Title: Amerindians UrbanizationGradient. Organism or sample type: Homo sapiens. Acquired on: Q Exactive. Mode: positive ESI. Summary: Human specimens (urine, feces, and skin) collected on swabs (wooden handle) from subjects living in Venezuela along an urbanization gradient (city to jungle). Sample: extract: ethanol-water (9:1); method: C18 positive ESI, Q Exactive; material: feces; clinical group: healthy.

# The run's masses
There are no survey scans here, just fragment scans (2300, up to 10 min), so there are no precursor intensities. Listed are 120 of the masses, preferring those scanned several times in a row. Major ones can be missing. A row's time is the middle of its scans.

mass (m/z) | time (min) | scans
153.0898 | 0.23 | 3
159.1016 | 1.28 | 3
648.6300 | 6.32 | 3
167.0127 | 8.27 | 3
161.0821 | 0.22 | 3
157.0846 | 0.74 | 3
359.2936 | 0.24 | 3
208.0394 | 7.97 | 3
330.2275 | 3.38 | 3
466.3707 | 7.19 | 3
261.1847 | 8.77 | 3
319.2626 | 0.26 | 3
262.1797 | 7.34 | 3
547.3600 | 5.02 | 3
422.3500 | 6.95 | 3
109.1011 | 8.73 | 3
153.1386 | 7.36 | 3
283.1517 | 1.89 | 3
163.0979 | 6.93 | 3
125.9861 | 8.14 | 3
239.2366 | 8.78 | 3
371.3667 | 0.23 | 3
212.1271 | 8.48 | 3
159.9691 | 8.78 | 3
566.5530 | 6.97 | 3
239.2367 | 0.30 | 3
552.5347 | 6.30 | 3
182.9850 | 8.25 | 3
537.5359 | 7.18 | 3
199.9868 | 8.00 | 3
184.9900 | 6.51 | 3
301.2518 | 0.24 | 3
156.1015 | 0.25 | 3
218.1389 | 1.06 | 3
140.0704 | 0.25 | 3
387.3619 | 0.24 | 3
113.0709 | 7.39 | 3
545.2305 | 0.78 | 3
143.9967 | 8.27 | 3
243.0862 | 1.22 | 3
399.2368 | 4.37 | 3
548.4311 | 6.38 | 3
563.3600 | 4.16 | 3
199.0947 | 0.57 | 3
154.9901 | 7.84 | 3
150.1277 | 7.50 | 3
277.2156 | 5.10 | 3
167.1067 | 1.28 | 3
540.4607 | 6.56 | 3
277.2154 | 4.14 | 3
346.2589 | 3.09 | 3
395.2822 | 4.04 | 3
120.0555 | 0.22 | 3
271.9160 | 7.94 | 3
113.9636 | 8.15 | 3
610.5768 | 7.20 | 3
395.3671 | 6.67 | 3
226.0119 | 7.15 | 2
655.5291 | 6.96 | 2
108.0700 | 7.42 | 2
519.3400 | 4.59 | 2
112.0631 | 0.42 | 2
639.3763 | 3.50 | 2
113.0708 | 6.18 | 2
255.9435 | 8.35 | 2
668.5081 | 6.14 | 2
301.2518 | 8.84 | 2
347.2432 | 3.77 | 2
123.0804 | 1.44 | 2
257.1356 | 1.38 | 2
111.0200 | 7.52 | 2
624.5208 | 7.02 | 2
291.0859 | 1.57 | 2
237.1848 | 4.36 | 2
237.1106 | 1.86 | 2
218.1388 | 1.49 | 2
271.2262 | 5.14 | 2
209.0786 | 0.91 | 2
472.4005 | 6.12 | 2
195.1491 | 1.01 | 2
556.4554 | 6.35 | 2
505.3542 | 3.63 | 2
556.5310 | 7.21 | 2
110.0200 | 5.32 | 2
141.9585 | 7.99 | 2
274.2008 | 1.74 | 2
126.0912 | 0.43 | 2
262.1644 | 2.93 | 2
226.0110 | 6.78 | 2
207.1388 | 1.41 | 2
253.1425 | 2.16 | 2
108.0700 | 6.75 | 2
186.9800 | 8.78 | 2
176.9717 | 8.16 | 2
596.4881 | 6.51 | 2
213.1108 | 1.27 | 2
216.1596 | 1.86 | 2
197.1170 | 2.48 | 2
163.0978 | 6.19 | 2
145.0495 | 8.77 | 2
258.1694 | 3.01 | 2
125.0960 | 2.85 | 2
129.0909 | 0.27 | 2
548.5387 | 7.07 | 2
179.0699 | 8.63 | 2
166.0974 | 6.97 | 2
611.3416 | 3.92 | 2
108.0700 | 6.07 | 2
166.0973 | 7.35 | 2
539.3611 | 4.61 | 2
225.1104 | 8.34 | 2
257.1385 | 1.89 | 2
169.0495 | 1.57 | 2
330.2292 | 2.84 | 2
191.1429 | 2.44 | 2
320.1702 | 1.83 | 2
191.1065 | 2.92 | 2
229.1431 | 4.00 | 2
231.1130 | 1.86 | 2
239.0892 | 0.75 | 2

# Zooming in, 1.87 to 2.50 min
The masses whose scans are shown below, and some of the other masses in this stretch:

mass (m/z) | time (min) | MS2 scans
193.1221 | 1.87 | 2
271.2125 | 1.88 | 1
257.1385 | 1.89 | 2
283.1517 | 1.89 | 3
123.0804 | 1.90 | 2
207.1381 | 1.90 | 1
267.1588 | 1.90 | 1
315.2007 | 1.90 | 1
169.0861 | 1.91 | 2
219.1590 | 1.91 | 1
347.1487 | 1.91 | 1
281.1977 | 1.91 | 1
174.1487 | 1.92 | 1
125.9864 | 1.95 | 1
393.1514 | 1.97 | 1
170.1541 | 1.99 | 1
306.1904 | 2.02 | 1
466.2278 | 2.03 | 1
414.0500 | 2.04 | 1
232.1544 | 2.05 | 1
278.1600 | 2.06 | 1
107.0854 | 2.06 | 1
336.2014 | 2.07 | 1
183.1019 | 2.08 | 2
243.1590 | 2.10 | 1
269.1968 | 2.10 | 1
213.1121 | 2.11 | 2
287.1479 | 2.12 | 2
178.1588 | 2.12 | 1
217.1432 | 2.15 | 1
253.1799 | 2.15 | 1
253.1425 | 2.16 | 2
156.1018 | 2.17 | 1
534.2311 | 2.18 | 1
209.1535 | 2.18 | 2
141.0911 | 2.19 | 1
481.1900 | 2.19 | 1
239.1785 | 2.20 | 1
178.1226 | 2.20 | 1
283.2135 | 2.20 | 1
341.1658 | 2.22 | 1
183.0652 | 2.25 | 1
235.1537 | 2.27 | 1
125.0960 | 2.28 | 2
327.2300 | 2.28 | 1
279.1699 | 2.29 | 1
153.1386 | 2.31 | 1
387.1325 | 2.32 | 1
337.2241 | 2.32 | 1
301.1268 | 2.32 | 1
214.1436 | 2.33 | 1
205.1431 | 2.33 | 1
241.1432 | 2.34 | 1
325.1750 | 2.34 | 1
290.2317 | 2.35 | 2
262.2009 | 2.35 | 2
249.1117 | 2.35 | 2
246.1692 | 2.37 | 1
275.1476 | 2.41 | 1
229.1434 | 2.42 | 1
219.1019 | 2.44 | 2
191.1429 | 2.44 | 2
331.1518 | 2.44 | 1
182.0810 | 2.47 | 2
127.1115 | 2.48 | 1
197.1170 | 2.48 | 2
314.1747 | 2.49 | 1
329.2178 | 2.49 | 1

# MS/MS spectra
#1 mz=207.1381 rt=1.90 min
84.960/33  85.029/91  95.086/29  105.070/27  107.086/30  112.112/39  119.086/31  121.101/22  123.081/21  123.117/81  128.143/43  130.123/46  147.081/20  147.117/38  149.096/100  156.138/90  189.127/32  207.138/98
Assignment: Ion C13H19O2+, likely [M+H]+ of C13H18O2; structure open. Estimated probability 0.71.
Fragment ions:
207.138 C13H19O2+ (precursor)
189.127 C13H17O+ (loss of H2O)
149.096 C10H13O+ (loss of C3H6O)
147.117 C11H15+ (loss of C2H4O2)
147.081 C10H11O+ (loss of C3H8O)
123.117 C9H15+ (loss of C4H4O2)
119.086 C9H11+ (loss of C4H8O2)
107.086 C8H11+
105.070 C8H9+
95.086 C7H11+
85.029 C4H5O2+

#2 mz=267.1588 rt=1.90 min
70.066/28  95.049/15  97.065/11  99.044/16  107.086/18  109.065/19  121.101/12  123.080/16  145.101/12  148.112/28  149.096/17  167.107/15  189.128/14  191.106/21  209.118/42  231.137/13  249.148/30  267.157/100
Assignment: Losses from the precursor: H2O to 249.148, 2 H2O to 231.137. By mass alone: 149.096 C10H13O+, 148.112 C10H14N+, 145.101 C11H13+, 107.086 C8H11+, 97.065 C6H9O+, 70.066 C4H8N+. Commonly read as 70.066 (proline immonium), though other structures fit.

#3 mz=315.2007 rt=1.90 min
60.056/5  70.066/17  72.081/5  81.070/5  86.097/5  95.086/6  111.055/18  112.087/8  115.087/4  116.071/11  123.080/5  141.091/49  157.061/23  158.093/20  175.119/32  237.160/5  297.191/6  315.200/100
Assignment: Losses from the precursor: H2O to 297.191. By mass alone: 116.071 C5H10NO2+, 115.087 C5H11N2O+, 111.055 C5H7N2O+, 95.086 C7H11+, 86.097 C5H12N+, 81.070 C6H9+, 72.081 C4H10N+, 70.066 C4H8N+. Commonly read as 70.066 (proline immonium), though other structures fit.

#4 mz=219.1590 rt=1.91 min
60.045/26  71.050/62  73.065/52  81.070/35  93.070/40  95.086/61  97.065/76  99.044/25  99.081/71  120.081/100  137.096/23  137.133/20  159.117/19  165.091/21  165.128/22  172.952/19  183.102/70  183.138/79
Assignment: Losses from the precursor: 2 H2O to 183.138, 3 H2O to 165.128. By mass alone: 120.081 C8H10N+, 73.065 C4H9O+, 71.050 C4H7O+. Commonly read as 120.081 (phenylalanine immonium), though other structures fit.

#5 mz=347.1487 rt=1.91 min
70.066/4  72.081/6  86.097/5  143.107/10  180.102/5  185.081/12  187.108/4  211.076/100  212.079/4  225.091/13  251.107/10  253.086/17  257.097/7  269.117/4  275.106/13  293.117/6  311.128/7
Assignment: [M+H]+ of C19H22O6; a weak lead is Oc1ccc2cc1-c1cc(ccc1O)CC(O)C(O)CC(O)C(O)C2 or something close to it. Estimated probability 0.50.
Fragment ions:
311.128 C19H19O4+ (loss of 2 H2O)
293.117 C19H17O3+ (loss of 3 H2O)
275.106 C19H15O2+
269.117 C17H17O3+ (loss of C2H6O3)
257.097 C19H13O+
253.086 C16H13O3+
251.107 C17H15O2+
225.091 C15H13O2+
211.076 C14H11O2+
185.081 C9H13O4+
143.107 C8H15O2+
Candidates for C19H22O6 [M+H]+, with the chance of each:
Oc1ccc2cc1-c1cc(ccc1O)CC(O)C(O)CC(O)C(O)C2: 0.35
Oc1ccc2cc1-c1cc(ccc1O)CC(O)C(O)C(O)CC(O)C2: 0.11
none of these: 0.54

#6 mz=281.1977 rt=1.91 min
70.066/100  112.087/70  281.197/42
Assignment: Tentative composition C14H25N4O2+. Estimated probability 0.53.
Fragment ions:
281.197 C14H25N4O2+ (precursor)
112.087 C5H10N3+
70.066 C4H8N+

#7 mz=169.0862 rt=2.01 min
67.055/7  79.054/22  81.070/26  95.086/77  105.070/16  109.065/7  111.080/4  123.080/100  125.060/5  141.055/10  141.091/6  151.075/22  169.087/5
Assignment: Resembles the [M+H]+ spectrum of Terrein (CCCC1CC(=O)C(=O)C1=O, m/z 155.0703); the precursor differs by +CH2. Likely C9H12O3, observed as [M+H]+. Suggests one more CH2 (methylated form or homolog). The scaffold is a hypothesis.
Fragment ions:
169.087 C9H13O3+ (precursor)
151.075 C9H11O2+ (loss of H2O)
141.091 C8H13O2+ (loss of CO)
125.060 C7H9O2+ (loss of C2H4O)
111.080 C7H11O+ (loss of C2H2O2)
109.065 C7H9O+ (loss of C2H4O2)
105.070 C8H9+ (loss of CH2O2 + H2O)
95.086 C7H11+ (loss of C2H2O3)
81.070 C6H9+ (loss of C3H4O3)
79.054 C6H7+ (loss of C3H6O3)
67.055 C5H7+

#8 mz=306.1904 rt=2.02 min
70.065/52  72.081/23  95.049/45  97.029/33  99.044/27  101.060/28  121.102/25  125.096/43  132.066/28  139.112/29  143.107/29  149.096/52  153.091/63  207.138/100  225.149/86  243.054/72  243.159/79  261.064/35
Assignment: The ion is C14H28NO6+. Another ion of the same compound would help confirm this. Estimated probability 0.95.
Fragment ions:
243.159 C13H23O4+ (loss of CH5NO2)
225.149 C13H21O3+
207.138 C13H19O2+
153.091 C9H13O2+
149.096 C10H13O+
143.107 C8H15O2+
139.112 C9H15O+
132.066 C5H10NO3+
101.060 C5H9O2+
99.044 C5H7O2+
97.029 C5H5O2+
95.049 C6H7O+
72.081 C4H10N+
70.065 C4H8N+

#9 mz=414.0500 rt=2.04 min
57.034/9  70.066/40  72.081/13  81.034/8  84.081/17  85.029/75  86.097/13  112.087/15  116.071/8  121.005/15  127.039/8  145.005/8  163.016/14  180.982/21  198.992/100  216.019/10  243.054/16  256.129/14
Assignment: The ion is C12H23Cl3NO8+. Estimated probability 1.00. Class: Organooxygen compounds.
Fragment ions:
256.129 C10H23ClNO4+
243.054 C9H17Cl2O3+
216.019 C6H12Cl2NO3+
198.992 C6H9Cl2O3+
180.982 C6H7Cl2O2+
163.016 C6H8ClO3+
145.005 C6H6ClO2+
127.039 C6H7O3+
121.005 C4H6ClO2+
85.029 C4H5O2+
81.034 C5H5O+
57.034 C3H5O+

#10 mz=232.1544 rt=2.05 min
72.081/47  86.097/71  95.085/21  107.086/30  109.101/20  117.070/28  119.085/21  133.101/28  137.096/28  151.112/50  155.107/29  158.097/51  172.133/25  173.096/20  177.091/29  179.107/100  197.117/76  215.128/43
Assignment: The ion is C11H22NO4+. Estimated probability 1.00.
Fragment ions:
215.128 C11H19O4+ (loss of NH3)
197.117 C11H17O3+ (loss of H2O + NH3)
179.107 C11H15O2+ (loss of 2 H2O + NH3)
172.133 C9H18NO2+ (loss of C2H4O2)
155.107 C9H15O2+ (loss of C2H7NO2)
151.112 C10H15O+
137.096 C9H13O+
119.085 C9H11+
117.070 C9H9+
109.101 C8H13+
107.086 C8H11+
95.085 C7H11+

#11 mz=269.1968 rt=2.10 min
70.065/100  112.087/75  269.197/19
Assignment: Tentative composition C13H25N4O2+. Estimated probability 0.71.
Fragment ions:
269.197 C13H25N4O2+ (precursor)
112.087 C5H10N3+
70.065 C4H8N+

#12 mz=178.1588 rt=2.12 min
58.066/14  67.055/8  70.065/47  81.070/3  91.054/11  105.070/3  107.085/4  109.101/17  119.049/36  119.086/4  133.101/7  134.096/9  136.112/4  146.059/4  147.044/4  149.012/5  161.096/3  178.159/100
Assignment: The ion is C12H20N+. Estimated probability 0.99.
Fragment ions:
178.159 C12H20N+ (precursor)
136.112 C9H14N+ (loss of C3H6)
134.096 C9H12N+ (loss of C3H8)
119.086 C9H11+ (loss of C3H9N)
109.101 C8H13+ (loss of C4H7N)
107.085 C8H11+ (loss of C4H9N)
105.070 C8H9+ (loss of C4H11N)
91.054 C7H7+ (loss of C5H13N)
81.070 C6H9+ (loss of C6H11N)
70.065 C4H8N+
67.055 C5H7+
58.066 C3H8N+

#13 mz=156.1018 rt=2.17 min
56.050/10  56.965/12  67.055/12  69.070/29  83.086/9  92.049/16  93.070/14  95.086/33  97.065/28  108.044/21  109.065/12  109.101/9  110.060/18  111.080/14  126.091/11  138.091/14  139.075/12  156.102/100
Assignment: The ion is C8H14NO2+. Estimated probability 0.99.
Fragment ions:
156.102 C8H14NO2+ (precursor)
139.075 C8H11O2+ (loss of NH3)
138.091 C8H12NO+ (loss of H2O)
126.091 C7H12NO+ (loss of CH2O)
111.080 C7H11O+ (loss of CH3NO)
110.060 C6H8NO+ (loss of C2H6O)
109.065 C7H9O+ (loss of CH5NO)
108.044 C6H6NO+
97.065 C6H9O+ (loss of C2H5NO)
95.086 C7H11+ (loss of CH3NO2)
93.070 C7H9+ (loss of CH5NO2)
92.049 C6H6N+
83.086 C6H11+ (loss of C2H3NO2)
69.070 C5H9+ (loss of C3H5NO2)
67.055 C5H7+ (loss of C3H7NO2)
56.050 C3H6N+

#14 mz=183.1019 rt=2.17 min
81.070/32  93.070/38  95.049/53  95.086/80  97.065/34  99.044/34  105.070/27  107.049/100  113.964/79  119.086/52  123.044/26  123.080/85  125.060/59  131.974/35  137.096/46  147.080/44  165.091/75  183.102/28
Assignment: The ion is C10H15O3+. Estimated probability 1.00.
Fragment ions:
183.102 C10H15O3+ (precursor)
165.091 C10H13O2+ (loss of H2O)
147.080 C10H11O+ (loss of 2 H2O)
137.096 C9H13O+ (loss of CH2O2)
125.060 C7H9O2+ (loss of C3H6O)
123.044 C7H7O2+ (loss of C3H8O)
119.086 C9H11+ (loss of CH2O2 + H2O)
107.049 C7H7O+ (loss of C3H8O2)
105.070 C8H9+ (loss of C2H6O3)
99.044 C5H7O2+ (loss of C5H8O)
97.065 C6H9O+ (loss of C4H6O2)
95.086 C7H11+ (loss of C3H4O3)
95.049 C6H7O+ (loss of C4H8O2)
93.070 C7H9+ (loss of C3H6O3)
81.070 C6H9+

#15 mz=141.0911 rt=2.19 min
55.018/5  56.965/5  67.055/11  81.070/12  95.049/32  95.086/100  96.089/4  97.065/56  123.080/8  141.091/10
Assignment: The ion is C8H13O2+. Estimated probability 0.99.
Fragment ions:
141.091 C8H13O2+ (precursor)
97.065 C6H9O+ (loss of C2H4O)
95.086 C7H11+ (loss of CH2O2)
95.049 C6H7O+ (loss of C2H6O)
81.070 C6H9+ (loss of C2H4O2)
67.055 C5H7+ (loss of C3H6O2)
55.018 C3H3O+ (loss of C5H10O)

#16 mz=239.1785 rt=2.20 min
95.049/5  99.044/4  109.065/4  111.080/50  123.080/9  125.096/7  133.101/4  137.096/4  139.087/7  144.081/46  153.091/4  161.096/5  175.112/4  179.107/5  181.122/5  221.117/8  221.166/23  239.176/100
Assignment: No confident match or formula.

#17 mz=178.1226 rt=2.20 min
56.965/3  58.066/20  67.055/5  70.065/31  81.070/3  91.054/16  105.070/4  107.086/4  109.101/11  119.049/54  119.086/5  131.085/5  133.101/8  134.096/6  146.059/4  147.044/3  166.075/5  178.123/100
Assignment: The ion is C11H16NO+. Estimated probability 1.00.
Fragment ions:
178.123 C11H16NO+ (precursor)
134.096 C9H12N+ (loss of C2H4O)
131.085 C10H11+ (loss of CH5NO)
119.086 C9H11+ (loss of C2H5NO)
119.049 C8H7O+ (loss of C3H9N)
109.101 C8H13+ (loss of C3H3NO)
107.086 C8H11+ (loss of C3H5NO)
105.070 C8H9+ (loss of C3H7NO)
91.054 C7H7+ (loss of C4H9NO)
81.070 C6H9+ (loss of C5H7NO)
70.065 C4H8N+
67.055 C5H7+
58.066 C3H8N+
Candidates for C11H16NO [M]+, with the chance of each:
(2-formylphenyl)methyl-trimethylazanium, C[N+](C)(C)Cc1ccccc1C=O: 0.16
trimethyl(phenacyl)azanium, C[N+](C)(C)CC(=O)c1ccccc1: 0.09
(3-formylphenyl)methyl-trimethylazanium, C[N+](C)(C)Cc1cccc(C=O)c1: 0.06
none of these: 0.69

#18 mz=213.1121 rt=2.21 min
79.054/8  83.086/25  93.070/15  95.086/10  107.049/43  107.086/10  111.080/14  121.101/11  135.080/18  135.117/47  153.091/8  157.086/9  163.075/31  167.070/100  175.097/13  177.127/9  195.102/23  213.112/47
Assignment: The ion is C11H17O4+. Estimated probability 0.99.
Fragment ions:
213.112 C11H17O4+ (precursor)
195.102 C11H15O3+ (loss of H2O)
175.097 C8H15O4+ (loss of C3H2)
167.070 C9H11O3+ (loss of C2H6O)
163.075 C10H11O2+
157.086 C8H13O3+ (loss of C3H4O)
153.091 C9H13O2+ (loss of C2H4O2)
135.117 C10H15+ (loss of CH2O4)
135.080 C9H11O+ (loss of C2H6O3)
111.080 C7H11O+
107.086 C8H11+
107.049 C7H7O+
95.086 C7H11+
93.070 C7H9+
83.086 C6H11+
79.054 C6H7+

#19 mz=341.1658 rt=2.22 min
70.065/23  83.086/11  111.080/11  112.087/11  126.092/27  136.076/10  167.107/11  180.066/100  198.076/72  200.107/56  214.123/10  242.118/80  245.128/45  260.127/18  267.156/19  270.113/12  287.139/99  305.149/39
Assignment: By mass alone: 136.076 C8H10NO+, 83.086 C6H11+, 70.065 C4H8N+. Commonly read as 70.065 (proline immonium), though other structures fit.

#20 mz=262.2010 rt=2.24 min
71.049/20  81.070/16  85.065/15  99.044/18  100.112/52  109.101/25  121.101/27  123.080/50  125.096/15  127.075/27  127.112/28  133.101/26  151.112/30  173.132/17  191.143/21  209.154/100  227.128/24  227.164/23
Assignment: The ion is C13H28NO4+. Estimated probability 0.96.
Fragment ions:
227.164 C13H23O3+ (loss of H2O + NH3)
209.154 C13H21O2+ (loss of 2 H2O + NH3)
191.143 C13H19O+
173.132 C13H17+
151.112 C10H15O+
127.112 C8H15O+
127.075 C7H11O2+
109.101 C8H13+
99.044 C5H7O2+
85.065 C5H9O+
81.070 C6H9+
71.049 C4H7O+

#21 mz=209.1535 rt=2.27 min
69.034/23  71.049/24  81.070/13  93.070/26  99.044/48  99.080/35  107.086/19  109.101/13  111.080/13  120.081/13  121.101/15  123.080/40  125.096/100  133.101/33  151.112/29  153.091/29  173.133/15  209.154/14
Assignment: Precursor ion composition C13H21O2+; no structure assigned.
Fragment ions:
209.154 C13H21O2+ (precursor)
173.133 C13H17+ (loss of 2 H2O)
153.091 C9H13O2+ (loss of C4H8)
151.112 C10H15O+ (loss of C3H6O)
111.080 C7H11O+ (loss of C6H10O)
109.101 C8H13+
107.086 C8H11+
99.080 C6H11O+
99.044 C5H7O2+
93.070 C7H9+
81.070 C6H9+
71.049 C4H7O+
69.034 C4H5O+

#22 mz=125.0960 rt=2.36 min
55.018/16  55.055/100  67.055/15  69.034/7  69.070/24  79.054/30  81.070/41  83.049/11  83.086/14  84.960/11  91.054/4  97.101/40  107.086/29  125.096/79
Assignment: The ion is C8H13O+. Possibly formed in the source. Estimated probability 1.00.
Fragment ions:
107.086 C8H11+ (loss of H2O)
97.101 C7H13+ (loss of CO)
91.054 C7H7+
83.086 C6H11+ (loss of C2H2O)
83.049 C5H7O+ (loss of C3H6)
81.070 C6H9+ (loss of C2H4O)
79.054 C6H7+ (loss of C2H6O)
69.070 C5H9+ (loss of C3H4O)
69.034 C4H5O+ (loss of C4H8)
67.055 C5H7+ (loss of C3H6O)
55.055 C4H7+ (loss of C4H6O)
55.018 C3H3O+ (loss of C5H10)

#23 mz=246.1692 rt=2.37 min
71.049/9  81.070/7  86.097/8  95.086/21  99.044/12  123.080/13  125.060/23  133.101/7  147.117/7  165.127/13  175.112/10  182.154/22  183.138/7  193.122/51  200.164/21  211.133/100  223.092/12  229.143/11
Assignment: The ion is C12H24NO4+. Estimated probability 1.00.
Fragment ions:
229.143 C12H21O4+ (loss of NH3)
211.133 C12H19O3+ (loss of H2O + NH3)
200.164 C11H22NO2+ (loss of CH2O2)
193.122 C12H17O2+ (loss of 2 H2O + NH3)
183.138 C11H19O2+ (loss of CH5NO2)
182.154 C11H20NO+ (loss of CH2O2 + H2O)
175.112 C12H15O+
165.127 C11H17O+
147.117 C11H15+
125.060 C7H9O2+
99.044 C5H7O2+
95.086 C7H11+
81.070 C6H9+
71.049 C4H7O+

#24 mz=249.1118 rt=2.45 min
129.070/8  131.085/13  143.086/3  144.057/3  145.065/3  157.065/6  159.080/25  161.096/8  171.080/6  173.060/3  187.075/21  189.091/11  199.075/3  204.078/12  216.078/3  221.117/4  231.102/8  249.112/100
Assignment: The ion is C14H17O4+. Estimated probability 1.00.
Fragment ions:
249.112 C14H17O4+ (precursor)
231.102 C14H15O3+ (loss of H2O)
221.117 C13H17O3+ (loss of CO)
216.078 C13H12O3+•
204.078 C12H12O3+•
199.075 C13H11O2+
189.091 C12H13O2+ (loss of C2H4O2)
187.075 C12H11O2+ (loss of C2H6O2)
173.060 C11H9O2+ (loss of C3H8O2)
171.080 C12H11O+ (loss of C2H6O3)
161.096 C11H13O+ (loss of C3H4O3)
159.080 C11H11O+ (loss of C3H6O3)
157.065 C11H9O+ (loss of C3H8O3)
145.065 C10H9O+
144.057 C10H8O+•
143.086 C11H11+
131.085 C10H11+
129.070 C10H9+

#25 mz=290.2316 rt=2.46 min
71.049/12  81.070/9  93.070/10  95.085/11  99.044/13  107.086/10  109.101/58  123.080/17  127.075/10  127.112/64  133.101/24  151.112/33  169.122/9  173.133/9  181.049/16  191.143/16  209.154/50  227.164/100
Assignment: Ion C15H32NO4+, likely [M+NH4]+ of C15H28O4; structure open. Estimated probability 0.84.
Fragment ions:
227.164 C13H23O3+
209.154 C13H21O2+
191.143 C13H19O+
173.133 C13H17+
151.112 C10H15O+
127.112 C8H15O+
127.075 C7H11O2+
109.101 C8H13+
107.086 C8H11+
99.044 C5H7O2+
95.085 C7H11+
93.070 C7H9+
81.070 C6H9+
71.049 C4H7O+

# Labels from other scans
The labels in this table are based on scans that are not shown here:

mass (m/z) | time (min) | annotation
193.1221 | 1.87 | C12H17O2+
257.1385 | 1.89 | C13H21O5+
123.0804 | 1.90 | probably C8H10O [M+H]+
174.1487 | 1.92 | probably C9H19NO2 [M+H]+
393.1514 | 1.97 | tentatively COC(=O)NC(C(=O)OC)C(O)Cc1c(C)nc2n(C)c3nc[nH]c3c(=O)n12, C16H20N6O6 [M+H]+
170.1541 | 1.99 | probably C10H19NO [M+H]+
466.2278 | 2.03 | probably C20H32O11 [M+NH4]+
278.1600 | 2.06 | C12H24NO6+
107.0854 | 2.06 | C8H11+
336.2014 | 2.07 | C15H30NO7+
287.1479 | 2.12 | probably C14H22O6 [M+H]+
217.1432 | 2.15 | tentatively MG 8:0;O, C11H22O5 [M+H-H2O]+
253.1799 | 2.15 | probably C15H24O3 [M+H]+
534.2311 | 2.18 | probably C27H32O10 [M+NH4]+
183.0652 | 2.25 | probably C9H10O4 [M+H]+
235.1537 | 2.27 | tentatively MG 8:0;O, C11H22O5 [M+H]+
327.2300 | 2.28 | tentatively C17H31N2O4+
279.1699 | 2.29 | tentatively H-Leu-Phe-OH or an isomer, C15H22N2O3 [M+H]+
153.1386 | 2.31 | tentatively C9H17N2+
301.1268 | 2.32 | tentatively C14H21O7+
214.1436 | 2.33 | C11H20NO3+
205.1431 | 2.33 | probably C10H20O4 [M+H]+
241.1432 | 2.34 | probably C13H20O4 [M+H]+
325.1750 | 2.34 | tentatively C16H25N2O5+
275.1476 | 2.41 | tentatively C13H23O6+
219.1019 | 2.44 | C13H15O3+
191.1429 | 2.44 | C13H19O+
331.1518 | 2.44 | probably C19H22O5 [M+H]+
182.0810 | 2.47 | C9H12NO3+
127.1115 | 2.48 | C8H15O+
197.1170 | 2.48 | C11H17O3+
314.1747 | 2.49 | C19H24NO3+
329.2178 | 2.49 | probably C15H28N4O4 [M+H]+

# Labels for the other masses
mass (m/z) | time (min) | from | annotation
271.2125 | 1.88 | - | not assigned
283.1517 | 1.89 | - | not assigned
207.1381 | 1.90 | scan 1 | probably C13H18O2 [M+H]+
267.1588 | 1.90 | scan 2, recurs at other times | not assigned (perhaps background, or a peak's tail)
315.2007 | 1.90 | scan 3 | not assigned
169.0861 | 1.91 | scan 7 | probably C9H12O3 [M+H]+
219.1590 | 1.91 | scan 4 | not assigned
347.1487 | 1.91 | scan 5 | tentatively Oc1ccc2cc1-c1cc(ccc1O)CC(O)C(O)CC(O)C(O)C2 or an isomer, C19H22O6 [M+H]+
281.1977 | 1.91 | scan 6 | tentatively C14H25N4O2+
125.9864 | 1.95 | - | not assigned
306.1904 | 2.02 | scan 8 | probably C14H28NO6+
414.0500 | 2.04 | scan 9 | C12H23Cl3NO8+
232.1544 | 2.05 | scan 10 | C11H22NO4+
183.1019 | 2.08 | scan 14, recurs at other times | C10H15O3+ (perhaps background, or a peak's tail)
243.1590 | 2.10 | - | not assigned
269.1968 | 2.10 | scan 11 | tentatively C13H25N4O2+
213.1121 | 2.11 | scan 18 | C11H17O4+
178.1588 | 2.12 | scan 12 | C12H20N+
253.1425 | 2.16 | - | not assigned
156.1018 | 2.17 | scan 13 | C8H14NO2+
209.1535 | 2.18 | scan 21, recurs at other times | C13H21O2+ (perhaps background, or a peak's tail)
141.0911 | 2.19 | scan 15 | C8H13O2+
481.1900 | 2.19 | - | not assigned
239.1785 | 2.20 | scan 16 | not assigned
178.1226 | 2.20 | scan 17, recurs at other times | C11H16NO+ (perhaps background, or a peak's tail)
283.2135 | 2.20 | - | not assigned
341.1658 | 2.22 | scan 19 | not assigned
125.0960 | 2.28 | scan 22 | C8H13O+
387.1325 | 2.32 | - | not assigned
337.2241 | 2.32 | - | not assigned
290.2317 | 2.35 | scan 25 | probably C15H28O4 [M+NH4]+
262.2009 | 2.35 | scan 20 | C13H28NO4+
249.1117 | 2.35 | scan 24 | C14H17O4+
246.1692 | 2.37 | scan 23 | C12H24NO4+
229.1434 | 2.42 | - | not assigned